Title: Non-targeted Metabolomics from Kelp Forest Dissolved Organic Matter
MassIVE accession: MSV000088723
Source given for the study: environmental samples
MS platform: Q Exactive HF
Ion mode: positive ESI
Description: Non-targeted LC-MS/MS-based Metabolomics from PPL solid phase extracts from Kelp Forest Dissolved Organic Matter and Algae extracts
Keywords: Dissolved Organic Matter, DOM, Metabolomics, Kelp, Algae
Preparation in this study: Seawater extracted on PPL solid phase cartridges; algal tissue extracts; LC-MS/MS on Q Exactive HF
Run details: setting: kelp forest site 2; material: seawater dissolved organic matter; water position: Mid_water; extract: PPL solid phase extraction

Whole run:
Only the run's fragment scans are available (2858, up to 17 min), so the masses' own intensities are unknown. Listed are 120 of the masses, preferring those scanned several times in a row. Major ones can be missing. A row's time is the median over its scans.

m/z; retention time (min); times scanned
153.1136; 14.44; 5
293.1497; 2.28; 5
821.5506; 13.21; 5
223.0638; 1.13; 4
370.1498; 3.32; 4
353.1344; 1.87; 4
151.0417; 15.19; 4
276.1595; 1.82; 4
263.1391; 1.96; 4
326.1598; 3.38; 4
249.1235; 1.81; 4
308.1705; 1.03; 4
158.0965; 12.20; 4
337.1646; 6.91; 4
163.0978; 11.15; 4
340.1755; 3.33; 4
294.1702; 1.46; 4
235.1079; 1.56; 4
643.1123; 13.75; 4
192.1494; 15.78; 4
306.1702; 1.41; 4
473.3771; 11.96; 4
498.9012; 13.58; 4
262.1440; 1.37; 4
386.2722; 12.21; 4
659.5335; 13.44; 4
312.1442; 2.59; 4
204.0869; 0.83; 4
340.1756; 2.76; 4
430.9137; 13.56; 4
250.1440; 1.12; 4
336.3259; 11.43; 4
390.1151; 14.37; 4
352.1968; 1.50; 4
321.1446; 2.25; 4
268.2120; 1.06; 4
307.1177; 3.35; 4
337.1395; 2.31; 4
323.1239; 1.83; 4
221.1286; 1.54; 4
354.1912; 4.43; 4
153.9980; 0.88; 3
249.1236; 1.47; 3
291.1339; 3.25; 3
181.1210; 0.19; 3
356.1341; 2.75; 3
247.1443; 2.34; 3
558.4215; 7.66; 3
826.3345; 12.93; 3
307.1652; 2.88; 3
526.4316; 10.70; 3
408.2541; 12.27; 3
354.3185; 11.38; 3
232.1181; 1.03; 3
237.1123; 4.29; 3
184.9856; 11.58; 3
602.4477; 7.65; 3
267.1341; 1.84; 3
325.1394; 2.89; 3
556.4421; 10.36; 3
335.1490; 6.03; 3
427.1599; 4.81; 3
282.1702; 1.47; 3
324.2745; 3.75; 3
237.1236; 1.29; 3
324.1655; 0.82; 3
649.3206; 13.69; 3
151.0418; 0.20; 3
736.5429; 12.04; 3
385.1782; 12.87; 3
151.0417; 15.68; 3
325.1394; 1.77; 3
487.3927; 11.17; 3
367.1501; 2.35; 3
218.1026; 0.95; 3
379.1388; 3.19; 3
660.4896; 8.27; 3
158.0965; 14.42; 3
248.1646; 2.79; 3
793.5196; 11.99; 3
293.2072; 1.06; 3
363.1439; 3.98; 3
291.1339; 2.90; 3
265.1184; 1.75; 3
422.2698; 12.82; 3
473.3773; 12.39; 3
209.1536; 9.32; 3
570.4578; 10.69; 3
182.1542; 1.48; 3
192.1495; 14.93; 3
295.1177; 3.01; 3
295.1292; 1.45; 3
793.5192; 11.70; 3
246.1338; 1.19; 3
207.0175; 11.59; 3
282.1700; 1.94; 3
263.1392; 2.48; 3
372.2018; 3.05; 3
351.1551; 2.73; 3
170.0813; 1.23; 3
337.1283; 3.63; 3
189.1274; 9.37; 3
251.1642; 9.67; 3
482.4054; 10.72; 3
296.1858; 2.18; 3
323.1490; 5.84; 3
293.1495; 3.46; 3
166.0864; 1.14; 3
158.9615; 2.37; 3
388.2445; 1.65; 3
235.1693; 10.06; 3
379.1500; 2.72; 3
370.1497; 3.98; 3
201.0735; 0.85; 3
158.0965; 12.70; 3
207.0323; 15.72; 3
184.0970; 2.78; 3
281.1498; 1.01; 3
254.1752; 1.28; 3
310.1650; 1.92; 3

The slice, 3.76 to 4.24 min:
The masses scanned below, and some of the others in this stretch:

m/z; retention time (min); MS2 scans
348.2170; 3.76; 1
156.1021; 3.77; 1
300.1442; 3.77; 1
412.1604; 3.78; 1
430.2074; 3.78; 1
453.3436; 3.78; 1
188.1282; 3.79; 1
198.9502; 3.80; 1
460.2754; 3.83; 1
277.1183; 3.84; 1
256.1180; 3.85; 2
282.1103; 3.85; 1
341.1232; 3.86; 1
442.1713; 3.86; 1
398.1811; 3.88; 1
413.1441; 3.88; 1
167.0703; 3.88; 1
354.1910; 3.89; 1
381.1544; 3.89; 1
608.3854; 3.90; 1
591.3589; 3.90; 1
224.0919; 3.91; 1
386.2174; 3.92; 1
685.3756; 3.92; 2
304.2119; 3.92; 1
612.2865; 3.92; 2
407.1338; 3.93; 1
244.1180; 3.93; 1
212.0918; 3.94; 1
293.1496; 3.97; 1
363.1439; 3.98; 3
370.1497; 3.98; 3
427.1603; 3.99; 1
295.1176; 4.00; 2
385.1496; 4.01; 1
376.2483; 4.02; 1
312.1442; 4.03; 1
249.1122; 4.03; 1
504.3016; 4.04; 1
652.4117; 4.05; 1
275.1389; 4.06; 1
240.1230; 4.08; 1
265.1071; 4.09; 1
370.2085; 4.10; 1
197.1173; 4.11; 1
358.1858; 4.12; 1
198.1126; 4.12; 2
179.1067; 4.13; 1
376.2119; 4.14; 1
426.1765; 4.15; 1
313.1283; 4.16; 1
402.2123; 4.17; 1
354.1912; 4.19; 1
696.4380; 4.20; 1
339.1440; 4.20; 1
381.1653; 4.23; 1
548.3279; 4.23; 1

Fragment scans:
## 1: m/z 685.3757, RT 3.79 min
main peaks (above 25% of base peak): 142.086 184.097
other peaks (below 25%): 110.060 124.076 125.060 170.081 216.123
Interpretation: Small ions: 142.086 C7H12NO2+, 125.060 C7H9O2+, 124.076 C7H10NO+, 110.060 C6H8NO+.

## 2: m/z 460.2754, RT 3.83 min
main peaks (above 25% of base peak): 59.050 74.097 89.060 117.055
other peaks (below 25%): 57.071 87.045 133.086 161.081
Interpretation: Best ion formula, uncertain: C19H42NO11+. (p = 0.79).
Peak formulas, by exact mass:
  57.071 = C4H9+
  59.050 = C3H7O+
  87.045 = C4H7O2+
  89.060 = C4H9O2+
  117.055 = C5H9O3+
  133.086 = C6H13O3+
  161.081 = C7H13O4+

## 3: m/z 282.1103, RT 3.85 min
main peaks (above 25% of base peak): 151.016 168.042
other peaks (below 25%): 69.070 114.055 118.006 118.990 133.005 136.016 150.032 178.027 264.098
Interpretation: Reads as calcium adduct ion (CaC8H22N2O6+). (p = 0.60)

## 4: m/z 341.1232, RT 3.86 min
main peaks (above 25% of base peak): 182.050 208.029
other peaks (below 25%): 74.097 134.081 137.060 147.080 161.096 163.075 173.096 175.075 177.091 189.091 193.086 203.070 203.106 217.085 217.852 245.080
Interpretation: Likely formula C16H20O8 ([M+H]+, ion C16H21O8+). Some main peaks are unassigned, so the spectrum may be mixed.

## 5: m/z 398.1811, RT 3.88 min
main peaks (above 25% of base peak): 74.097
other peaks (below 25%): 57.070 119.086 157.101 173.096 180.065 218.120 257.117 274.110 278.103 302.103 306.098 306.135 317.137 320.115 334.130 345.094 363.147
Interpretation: Best ion formula, uncertain: C19H28NO8+. (p = 0.57).
Peak formulas, by exact mass:
  57.070 = C4H9+
  74.097 = C4H12N+
  119.086 = C9H11+
  157.101 = C12H13+
  173.096 = C12H13O+
  180.065 = C9H10NO3+
  278.103 = C14H16NO5+ loss of C5H12O3
  302.103 = C16H16NO5+
  306.135 = C16H20NO5+ loss of C3H8O3
  334.130 = C17H20NO6+

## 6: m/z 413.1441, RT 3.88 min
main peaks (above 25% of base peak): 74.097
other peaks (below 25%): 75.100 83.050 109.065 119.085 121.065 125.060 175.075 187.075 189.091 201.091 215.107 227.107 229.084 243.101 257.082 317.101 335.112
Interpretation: Likely formula C19H24O10 ([M+H]+, ion C19H25O10+). (p = 0.92).
Peak formulas, by exact mass:
  83.050 = C5H7O+
  109.065 = C7H9O+
  119.085 = C9H11+
  121.065 = C8H9O+
  125.060 = C7H9O2+
  175.075 = C11H11O2+
  187.075 = C12H11O2+
  189.091 = C12H13O2+
  201.091 = C13H13O2+
  215.107 = C14H15O2+ loss of C5H10O8
  227.107 = C15H15O2+ loss of C4H10O8

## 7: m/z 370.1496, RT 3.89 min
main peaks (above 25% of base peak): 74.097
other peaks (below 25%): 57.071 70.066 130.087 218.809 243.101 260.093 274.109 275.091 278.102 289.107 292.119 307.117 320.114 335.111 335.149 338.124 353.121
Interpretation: Best ion formula, uncertain: C17H24NO8+. (p = 0.63).
Peak formulas, by exact mass:
  57.071 = C4H9+
  260.093 = C14H14NO4+
  274.109 = C15H16NO4+
  278.102 = C14H16NO5+ loss of C3H8O3
  289.107 = C16H17O5+
  292.119 = C15H18NO5+ loss of C2H6O3
  320.114 = C16H18NO6+
  338.124 = C16H20NO7+ loss of CH4O

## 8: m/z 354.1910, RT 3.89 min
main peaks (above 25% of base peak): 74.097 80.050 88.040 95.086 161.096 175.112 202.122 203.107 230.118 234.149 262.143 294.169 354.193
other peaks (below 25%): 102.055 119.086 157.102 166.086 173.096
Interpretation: Likely formula C18H27NO6 ([M+H]+, ion C18H28NO6+). (p = 0.87). Likely class: Carboxylic acids and derivatives.
Peak formulas, by exact mass:
  74.097 = C4H12N+
  80.050 = C5H6N+
  88.040 = C3H6NO2+
  95.086 = C7H11+
  102.055 = C4H8NO2+
  119.086 = C9H11+
  157.102 = C12H13+ loss of C6H15NO6
  161.096 = C11H13O+ loss of C7H15NO5
  166.086 = C9H12NO2+ loss of C9H16O4
  173.096 = C12H13O+ loss of C6H15NO5
  175.112 = C12H15O+ loss of C6H13NO5
  202.122 = C13H16NO+ loss of C5H12O5
  203.107 = C13H15O2+ loss of C5H13NO4
  354.193 = C18H28NO6+ precursor

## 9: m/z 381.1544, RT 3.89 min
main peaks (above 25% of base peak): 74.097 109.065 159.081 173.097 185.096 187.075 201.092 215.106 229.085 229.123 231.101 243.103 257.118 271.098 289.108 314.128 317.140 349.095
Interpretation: Likely formula C19H24O8 ([M+H]+, ion C19H25O8+). (p = 0.77).
Possible structures for C19H24O8 [M+H]+ (probability):
  3,15-Diacetyldeoxynivalenol, CC(=O)OCC12C(C=C(C)C(=O)C1O)OC1C(OC(C)=O)CC2(C)C12CO2 (0.04)
  8-Oxodiacetoxyscirpenol, CC(=O)OCC12CC(=O)C(C)=CC1OC1C(O)C(OC(C)=O)C2(C)C12CO2 (0.04)
  CC(=O)OCC12C(C=C(C)C(=O)C1OC(C)=O)OC1C(O)CC2(C)C12CO2 (0.03)
  something else (0.89)
Peak formulas, by exact mass:
  109.065 = C7H9O+
  159.081 = C11H11O+
  173.097 = C12H13O+
  185.096 = C13H13O+ loss of C6H12O7
  187.075 = C12H11O2+ loss of C7H14O6
  201.092 = C13H13O2+ loss of C6H12O6
  229.123 = C15H17O2+ loss of C4H8O6
  243.103 = C15H15O3+ loss of C4H10O5
  257.118 = C16H17O3+ loss of C3H8O5
  271.098 = C16H15O4+
  289.108 = C16H17O5+ loss of C3H8O3
  317.140 = C18H21O5+ loss of CH2O2 + H2O

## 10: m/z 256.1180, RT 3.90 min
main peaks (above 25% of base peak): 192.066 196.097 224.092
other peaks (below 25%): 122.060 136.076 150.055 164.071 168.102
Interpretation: Ion formula C12H18NO5+; adduct and structure open. (p = 1.00).
Peak formulas, by exact mass:
  122.060 = C7H8NO+ loss of C5H10O4
  136.076 = C8H10NO+ loss of C4H8O4
  150.055 = C8H8NO2+ loss of C4H10O3
  164.071 = C9H10NO2+ loss of C3H8O3
  168.102 = C9H14NO2+ loss of C3H4O3
  192.066 = C10H10NO3+
  196.097 = C10H14NO3+ loss of C2H4O2
  224.092 = C11H14NO4+ loss of CH4O

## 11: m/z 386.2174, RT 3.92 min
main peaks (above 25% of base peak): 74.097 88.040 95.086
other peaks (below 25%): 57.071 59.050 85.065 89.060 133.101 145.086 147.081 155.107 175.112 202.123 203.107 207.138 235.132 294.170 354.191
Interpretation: Likely formula C19H31NO7 ([M+H]+, ion C19H32NO7+). (p = 0.79).
Peak formulas, by exact mass:
  57.071 = C4H9+
  59.050 = C3H7O+
  74.097 = C4H12N+
  85.065 = C5H9O+
  88.040 = C3H6NO2+
  89.060 = C4H9O2+
  95.086 = C7H11+
  133.101 = C10H13+
  145.086 = C7H13O3+
  147.081 = C10H11O+
  155.107 = C9H15O2+
  175.112 = C12H15O+
  202.123 = C13H16NO+
  203.107 = C13H15O2+
  207.138 = C13H19O2+ loss of C6H13NO5
  294.170 = C16H24NO4+ loss of C3H8O3
  354.191 = C18H28NO6+ loss of CH4O

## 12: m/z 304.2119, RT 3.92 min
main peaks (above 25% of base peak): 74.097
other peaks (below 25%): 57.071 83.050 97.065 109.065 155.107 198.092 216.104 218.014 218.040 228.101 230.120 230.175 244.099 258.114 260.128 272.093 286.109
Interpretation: Best ion formula, uncertain: C15H30NO5+. (p = 0.57).
Peak formulas, by exact mass:
  57.071 = C4H9+
  74.097 = C4H12N+
  83.050 = C5H7O+
  97.065 = C6H9O+
  109.065 = C7H9O+
  155.107 = C9H15O2+ loss of C6H15NO3
  230.175 = C12H24NO3+ loss of C3H6O2

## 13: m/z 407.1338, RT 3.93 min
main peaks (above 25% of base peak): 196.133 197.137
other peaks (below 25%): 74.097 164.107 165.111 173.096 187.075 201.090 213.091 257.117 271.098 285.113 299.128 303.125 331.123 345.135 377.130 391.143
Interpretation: Small ions: 164.107 C10H14NO+, 74.097 C4H12N+.

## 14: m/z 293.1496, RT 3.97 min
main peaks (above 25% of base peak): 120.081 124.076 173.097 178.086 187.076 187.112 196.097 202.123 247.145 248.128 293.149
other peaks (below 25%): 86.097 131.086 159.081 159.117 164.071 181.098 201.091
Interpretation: Candidate ion formulas, none certain: C15H21N2O4+, score 0.92. If right, neutral C15H20N2O4, [M+H]+. If C15H21N2O4+: fragment formulas: 248.128 C14H18NO3+, 247.145 C14H19N2O2+, 202.123 C13H16NO+, 201.091 C13H13O2+, 196.097 C10H14NO3+, 187.112 C13H15O+, 187.076 C12H11O2+, 181.098 C9H13N2O2+, 178.086 C10H12NO2+, 173.097 C12H13O+, 164.071 C9H10NO2+, 159.117 C12H15+, 159.081 C11H11O+, 131.086 C10H11+, 124.076 C7H10NO+, 120.081 C8H10N+, 86.097 C5H12N+. Mass differences fit CH3NO to 248.128, CH2O2 to 247.145.

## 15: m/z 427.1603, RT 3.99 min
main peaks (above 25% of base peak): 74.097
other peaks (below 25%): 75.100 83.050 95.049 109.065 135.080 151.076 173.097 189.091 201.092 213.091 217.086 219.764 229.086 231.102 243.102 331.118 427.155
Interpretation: Best ion formula, uncertain: C20H27O10+. This ion alone may not settle the call. (p = 0.76).
Peak formulas, by exact mass:
  83.050 = C5H7O+
  95.049 = C6H7O+
  109.065 = C7H9O+
  135.080 = C9H11O+
  151.076 = C9H11O2+
  173.097 = C12H13O+
  189.091 = C12H13O2+
  201.092 = C13H13O2+
  213.091 = C14H13O2+
  217.086 = C13H13O3+
  229.086 = C14H13O3+ loss of C6H14O7
  231.102 = C14H15O3+ loss of C6H12O7
  243.102 = C15H15O3+ loss of C5H12O7
  331.118 = C18H19O6+

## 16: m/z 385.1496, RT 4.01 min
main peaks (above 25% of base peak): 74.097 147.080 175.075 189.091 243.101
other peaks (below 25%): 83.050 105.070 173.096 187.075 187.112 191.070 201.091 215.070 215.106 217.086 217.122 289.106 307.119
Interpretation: Best ion formula, uncertain: C18H25O9+. (p = 0.54).
Peak formulas, by exact mass:
  83.050 = C5H7O+
  105.070 = C8H9+
  147.080 = C10H11O+
  173.096 = C12H13O+
  175.075 = C11H11O2+
  187.075 = C12H11O2+ loss of C6H14O7
  187.112 = C13H15O+ loss of C5H10O8
  189.091 = C12H13O2+ loss of C6H12O7
  191.070 = C11H11O3+ loss of C7H14O6
  201.091 = C13H13O2+ loss of C5H12O7
  215.106 = C14H15O2+ loss of C4H10O7
  217.086 = C13H13O3+ loss of C5H12O6
  217.122 = C14H17O2+ loss of C4H8O7
  307.119 = C16H19O6+ loss of C2H6O3

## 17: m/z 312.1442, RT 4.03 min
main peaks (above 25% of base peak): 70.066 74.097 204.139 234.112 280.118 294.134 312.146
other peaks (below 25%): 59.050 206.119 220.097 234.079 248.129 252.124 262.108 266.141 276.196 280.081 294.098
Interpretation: [M+H]+ of C15H21NO6; best candidate, uncertain: Domoic acid, CC(=CC=CC(C)C(=O)O)C1CNC(C(=O)O)C1CC(=O)O. (p = 0.60).
Possible structures for C15H21NO6 [M+H]+ (probability):
  Domoic acid, CC(=CC=CC(C)C(=O)O)C1CNC(C(=O)O)C1CC(=O)O (0.60)
  something else (0.40)
Peak formulas, by exact mass:
  59.050 = C3H7O+
  70.066 = C4H8N+
  74.097 = C4H12N+
  204.139 = C13H18NO+ loss of C2H4O5
  220.097 = C12H14NO3+ loss of C3H8O3
  248.129 = C14H18NO3+ loss of CH2O2 + H2O
  252.124 = C13H18NO4+ loss of C2H4O2
  262.108 = C14H16NO4+
  280.118 = C14H18NO5+ loss of CH4O
  294.134 = C15H20NO5+ loss of H2O
  312.146 = C15H22NO6+ precursor

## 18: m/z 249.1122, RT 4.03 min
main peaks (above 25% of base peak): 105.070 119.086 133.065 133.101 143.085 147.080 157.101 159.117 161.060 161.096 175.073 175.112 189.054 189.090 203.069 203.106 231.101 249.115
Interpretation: Mass differences fit CH2O2 to 203.106, C2H2O3 to 175.112. Small ions: 159.117 C12H15+, 157.101 C12H13+, 147.080 C10H11O+, 133.101 C10H13+, 119.086 C9H11+, 105.070 C8H9+.

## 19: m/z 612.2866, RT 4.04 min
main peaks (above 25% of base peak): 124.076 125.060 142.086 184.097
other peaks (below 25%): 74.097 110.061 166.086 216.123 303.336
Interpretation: The ion is best explained as C26H46NO15+.
Peak formulas, by exact mass:
  125.060 = C7H9O2+
  166.086 = C9H12NO2+
  184.097 = C9H14NO3+
  216.123 = C10H18NO4+

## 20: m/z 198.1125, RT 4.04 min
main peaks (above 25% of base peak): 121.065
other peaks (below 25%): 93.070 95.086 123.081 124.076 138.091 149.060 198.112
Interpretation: Ion formula C10H16NO3+; adduct and structure open. (p = 0.99).
Peak formulas, by exact mass:
  93.070 = C7H9+ loss of C3H7NO3
  95.086 = C7H11+ loss of C3H5NO3
  121.065 = C8H9O+ loss of C2H7NO2
  123.081 = C8H11O+ loss of C2H5NO2
  124.076 = C7H10NO+ loss of C3H6O2
  138.091 = C8H12NO+ loss of C2H4O2
  149.060 = C9H9O2+
  198.112 = C10H16NO3+ precursor

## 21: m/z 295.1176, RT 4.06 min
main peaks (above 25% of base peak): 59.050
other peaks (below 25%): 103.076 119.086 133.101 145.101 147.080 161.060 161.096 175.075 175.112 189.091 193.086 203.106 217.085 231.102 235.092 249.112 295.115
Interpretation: Likely formula C15H18O6 ([M+H]+, ion C15H19O6+). (p = 0.93).
Possible structures for C15H18O6 [M+H]+ (probability):
  Merrilactone A, CC12OC3C4(C)C(=O)OCC4(C)C4(CC1O)OC(=O)CC324 (0.10)
  something else (0.90)
Peak formulas, by exact mass:
  59.050 = C3H7O+
  103.076 = C5H11O2+ loss of C10H8O4
  119.086 = C9H11+ loss of C6H8O6
  133.101 = C10H13+ loss of C5H6O6
  147.080 = C10H11O+ loss of C5H8O5
  161.060 = C10H9O2+ loss of C5H10O4
  161.096 = C11H13O+ loss of C4H6O5
  175.075 = C11H11O2+ loss of C4H8O4
  175.112 = C12H15O+ loss of C3H4O5
  189.091 = C12H13O2+ loss of C3H6O4
  193.086 = C11H13O3+ loss of C4H6O3
  231.102 = C14H15O3+ loss of CH2O2 + H2O
  249.112 = C14H17O4+ loss of CH2O2

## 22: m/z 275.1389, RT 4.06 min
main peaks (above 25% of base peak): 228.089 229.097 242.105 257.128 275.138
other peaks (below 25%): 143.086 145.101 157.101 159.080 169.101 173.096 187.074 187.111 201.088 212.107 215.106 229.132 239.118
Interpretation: Likely formula C15H18N2O3 ([M+H]+, ion C15H19N2O3+). (p = 0.87).
Peak formulas, by exact mass:
  143.086 = C11H11+ loss of C4H8N2O3
  145.101 = C11H13+ loss of C4H6N2O3
  157.101 = C12H13+ loss of C3H6N2O3
  159.080 = C11H11O+ loss of C4H8N2O2
  169.101 = C13H13+ loss of C2H6N2O3
  173.096 = C12H13O+ loss of C3H6N2O2
  187.111 = C13H15O+ loss of C2H4N2O2
  212.107 = C14H14NO+ loss of CH5NO2
  239.118 = C15H15N2O+ loss of 2 H2O
  242.105 = C14H14N2O2+•
  257.128 = C15H17N2O2+ loss of H2O
  275.138 = C15H19N2O3+ precursor

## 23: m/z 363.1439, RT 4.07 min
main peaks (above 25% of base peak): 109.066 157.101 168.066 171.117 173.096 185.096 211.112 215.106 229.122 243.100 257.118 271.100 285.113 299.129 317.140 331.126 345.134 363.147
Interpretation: Likely formula C19H22O7 ([M+H]+, ion C19H23O7+). (p = 0.91).
Possible structures for C19H22O7 [M+H]+ (probability):
  Nagilactone C, CC(C)c1oc(=O)cc2c1C(O)C1OC(=O)C3(C)C(O)C4OC4C2(C)C13 (0.13)
  something else (0.87)
Peak formulas, by exact mass:
  109.066 = C7H9O+
  157.101 = C12H13+
  171.117 = C13H15+ loss of C6H8O7
  173.096 = C12H13O+ loss of C7H10O6
  185.096 = C13H13O+ loss of C6H10O6
  211.112 = C15H15O+ loss of C4H8O6
  215.106 = C14H15O2+ loss of C5H8O5
  257.118 = C16H17O3+ loss of C3H6O4
  285.113 = C17H17O4+ loss of C2H6O3
  299.129 = C18H19O4+ loss of CH2O2 + H2O
  317.140 = C18H21O5+ loss of CH2O2
  345.134 = C19H21O6+ loss of H2O
  363.147 = C19H23O7+ precursor

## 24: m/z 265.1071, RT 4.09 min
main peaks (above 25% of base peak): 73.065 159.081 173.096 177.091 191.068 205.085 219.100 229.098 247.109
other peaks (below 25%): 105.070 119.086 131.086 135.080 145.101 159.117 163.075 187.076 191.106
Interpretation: Ion formula C14H17O5+; adduct and structure open. (p = 0.99).
Peak formulas, by exact mass:
  73.065 = C4H9O+ loss of C10H8O4
  105.070 = C8H9+ loss of C6H8O5
  119.086 = C9H11+ loss of C5H6O5
  131.086 = C10H11+ loss of C4H6O5
  135.080 = C9H11O+ loss of C5H6O4
  145.101 = C11H13+ loss of C3H4O5
  159.081 = C11H11O+ loss of C3H6O4
  159.117 = C12H15+ loss of C2H2O5
  163.075 = C10H11O2+ loss of C4H6O3
  173.096 = C12H13O+ loss of C2H4O4
  177.091 = C11H13O2+ loss of C3H4O3
  187.076 = C12H11O2+ loss of C2H6O3

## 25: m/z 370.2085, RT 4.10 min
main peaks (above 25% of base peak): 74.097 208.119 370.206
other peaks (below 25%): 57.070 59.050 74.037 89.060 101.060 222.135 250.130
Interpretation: Small ions: 89.060 C4H9O2+, 74.097 C4H12N+. Possible markers: 89.060 (polyethylene glycol unit).

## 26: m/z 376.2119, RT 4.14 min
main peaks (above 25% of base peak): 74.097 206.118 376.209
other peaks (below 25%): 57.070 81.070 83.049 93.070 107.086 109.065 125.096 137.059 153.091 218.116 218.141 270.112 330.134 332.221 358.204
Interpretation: Small ions: 125.096 C8H13O+, 107.086 C8H11+, 93.070 C7H9+, 83.049 C5H7O+, 81.070 C6H9+, 74.097 C4H12N+, 57.070 C4H9+.

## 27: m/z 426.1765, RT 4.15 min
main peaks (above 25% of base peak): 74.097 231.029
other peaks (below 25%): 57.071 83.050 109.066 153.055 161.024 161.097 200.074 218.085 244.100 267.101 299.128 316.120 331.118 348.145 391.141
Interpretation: Small ions: 83.050 C5H7O+, 74.097 C4H12N+.

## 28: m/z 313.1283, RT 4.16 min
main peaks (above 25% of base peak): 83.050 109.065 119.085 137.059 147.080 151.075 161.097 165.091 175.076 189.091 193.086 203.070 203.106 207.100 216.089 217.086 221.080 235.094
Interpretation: Likely formula C15H20O7 ([M+H]+, ion C15H21O7+). (p = 0.93).
Peak formulas, by exact mass:
  83.050 = C5H7O+
  109.065 = C7H9O+
  119.085 = C9H11+ loss of C6H10O7
  137.059 = C8H9O2+ loss of C7H12O5
  147.080 = C10H11O+ loss of C5H10O6
  151.075 = C9H11O2+ loss of C6H10O5
  161.097 = C11H13O+ loss of C4H8O6
  165.091 = C10H13O2+ loss of C5H8O5
  175.076 = C11H11O2+ loss of C4H10O5
  189.091 = C12H13O2+ loss of C3H8O5
  193.086 = C11H13O3+ loss of C4H8O4
  217.086 = C13H13O3+

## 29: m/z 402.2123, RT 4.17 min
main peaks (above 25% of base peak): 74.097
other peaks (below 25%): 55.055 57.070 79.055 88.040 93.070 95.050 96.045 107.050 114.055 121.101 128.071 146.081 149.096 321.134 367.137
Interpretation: Likely formula C19H31NO8 ([M+H]+, ion C19H32NO8+). (p = 0.89).
Peak formulas, by exact mass:
  55.055 = C4H7+
  57.070 = C4H9+
  74.097 = C4H12N+
  79.055 = C6H7+
  88.040 = C3H6NO2+
  93.070 = C7H9+
  95.050 = C6H7O+
  96.045 = C5H6NO+
  107.050 = C7H7O+
  114.055 = C5H8NO2+
  121.101 = C9H13+
  128.071 = C6H10NO2+
  146.081 = C6H12NO3+
  149.096 = C10H13O+
  321.134 = C17H21O6+

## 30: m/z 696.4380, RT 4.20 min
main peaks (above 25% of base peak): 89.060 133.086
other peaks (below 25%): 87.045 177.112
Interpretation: Likely HO-PEG15-OH, OCCOCCOCCOCCOCCOCCOCCOCCOCCOCCOCCOCCOCCOCCOCCO (C30H62O16, [M+NH4]+). (p = 0.89). Likely class: Organooxygen compounds.
Possible structures for C30H62O16 [M+NH4]+ (probability):
  HO-PEG15-OH, OCCOCCOCCOCCOCCOCCOCCOCCOCCOCCOCCOCCOCCOCCOCCO (0.89)
  something else (0.11)
Peak formulas, by exact mass:
  87.045 = C4H7O2+
  89.060 = C4H9O2+ from *CCOCCO
  133.086 = C6H13O3+ from *CCOCCOCCO
  177.112 = C8H17O4+ from *CCOCCOCCOCCO

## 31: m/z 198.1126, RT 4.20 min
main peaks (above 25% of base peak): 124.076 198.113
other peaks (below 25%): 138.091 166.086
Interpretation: Likely formula C10H15NO3 ([M+H]+, ion C10H16NO3+). (p = 0.73).
Peak formulas, by exact mass:
  124.076 = C7H10NO+ loss of C3H6O2
  138.091 = C8H12NO+ loss of C2H4O2
  166.086 = C9H12NO2+ loss of CH4O
  198.113 = C10H16NO3+ precursor

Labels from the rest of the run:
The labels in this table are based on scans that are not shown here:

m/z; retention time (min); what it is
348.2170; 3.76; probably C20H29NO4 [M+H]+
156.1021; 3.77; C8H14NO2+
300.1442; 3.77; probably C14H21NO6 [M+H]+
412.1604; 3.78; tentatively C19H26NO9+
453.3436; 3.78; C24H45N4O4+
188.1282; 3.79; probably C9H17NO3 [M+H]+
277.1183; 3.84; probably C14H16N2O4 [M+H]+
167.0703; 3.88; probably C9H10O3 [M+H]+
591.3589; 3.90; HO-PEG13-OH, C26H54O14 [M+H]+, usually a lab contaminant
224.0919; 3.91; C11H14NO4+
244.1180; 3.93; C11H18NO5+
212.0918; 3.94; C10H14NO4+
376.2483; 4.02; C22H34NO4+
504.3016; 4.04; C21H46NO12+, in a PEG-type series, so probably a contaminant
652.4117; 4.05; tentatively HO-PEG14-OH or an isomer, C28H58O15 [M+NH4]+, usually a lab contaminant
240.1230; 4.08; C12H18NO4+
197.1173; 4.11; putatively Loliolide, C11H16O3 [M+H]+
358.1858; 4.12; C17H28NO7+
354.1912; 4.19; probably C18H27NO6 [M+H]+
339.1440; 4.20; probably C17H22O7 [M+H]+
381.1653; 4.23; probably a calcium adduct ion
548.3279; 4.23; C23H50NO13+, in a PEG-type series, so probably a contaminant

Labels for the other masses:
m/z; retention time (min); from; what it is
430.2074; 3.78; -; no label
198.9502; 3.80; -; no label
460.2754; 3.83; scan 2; tentatively C19H42NO11+, in a PEG-type series, so probably a contaminant
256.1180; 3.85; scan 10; C12H18NO5+
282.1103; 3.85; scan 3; probably a calcium adduct ion
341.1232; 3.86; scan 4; probably C16H20O8 [M+H]+ (the spectrum may be mixed)
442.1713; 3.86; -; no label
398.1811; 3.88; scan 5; tentatively C19H28NO8+
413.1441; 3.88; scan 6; probably C19H24O10 [M+H]+
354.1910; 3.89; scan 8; probably C18H27NO6 [M+H]+
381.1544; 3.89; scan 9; probably C19H24O8 [M+H]+
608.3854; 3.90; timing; probably [M+NH4]+ of the molecule that gives 591.3589 (HO-PEG13-OH), usually a lab contaminant
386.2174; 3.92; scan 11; probably C19H31NO7 [M+H]+
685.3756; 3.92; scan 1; no label
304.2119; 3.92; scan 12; tentatively C15H30NO5+
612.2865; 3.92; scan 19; C26H46NO15+
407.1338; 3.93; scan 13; no label
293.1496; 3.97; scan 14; no label
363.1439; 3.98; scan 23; probably C19H22O7 [M+H]+
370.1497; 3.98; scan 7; tentatively C17H24NO8+
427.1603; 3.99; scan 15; tentatively C20H27O10+
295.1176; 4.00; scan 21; probably C15H18O6 [M+H]+
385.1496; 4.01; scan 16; tentatively C18H25O9+
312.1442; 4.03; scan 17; tentatively Domoic acid, C15H21NO6 [M+H]+
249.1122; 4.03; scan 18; no label
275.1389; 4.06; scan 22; probably C15H18N2O3 [M+H]+
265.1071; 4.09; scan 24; C14H17O5+
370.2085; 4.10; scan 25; no label
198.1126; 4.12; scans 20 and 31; probably C10H15NO3 [M+H]+
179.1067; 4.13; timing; probably [M+H-H2O]+ of the molecule that gives 197.1173 (putatively Loliolide)
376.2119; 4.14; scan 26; no label
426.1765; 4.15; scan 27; no label
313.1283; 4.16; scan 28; probably C15H20O7 [M+H]+
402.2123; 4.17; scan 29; probably C19H31NO8 [M+H]+
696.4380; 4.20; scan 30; likely HO-PEG15-OH, C30H62O16 [M+NH4]+, usually a lab contaminant

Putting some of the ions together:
- At 3.90 min, 2 masses probably come from one molecule, HO-PEG13-OH (C26H54O14), usually a lab contaminant: 591.3589 [M+H]+ and 608.3854 [M+NH4]+.
- At 4.11 min, 2 masses probably come from one molecule, putatively Loliolide (C11H16O3): 197.1173 [M+H]+ and 179.1067 [M+H-H2O]+.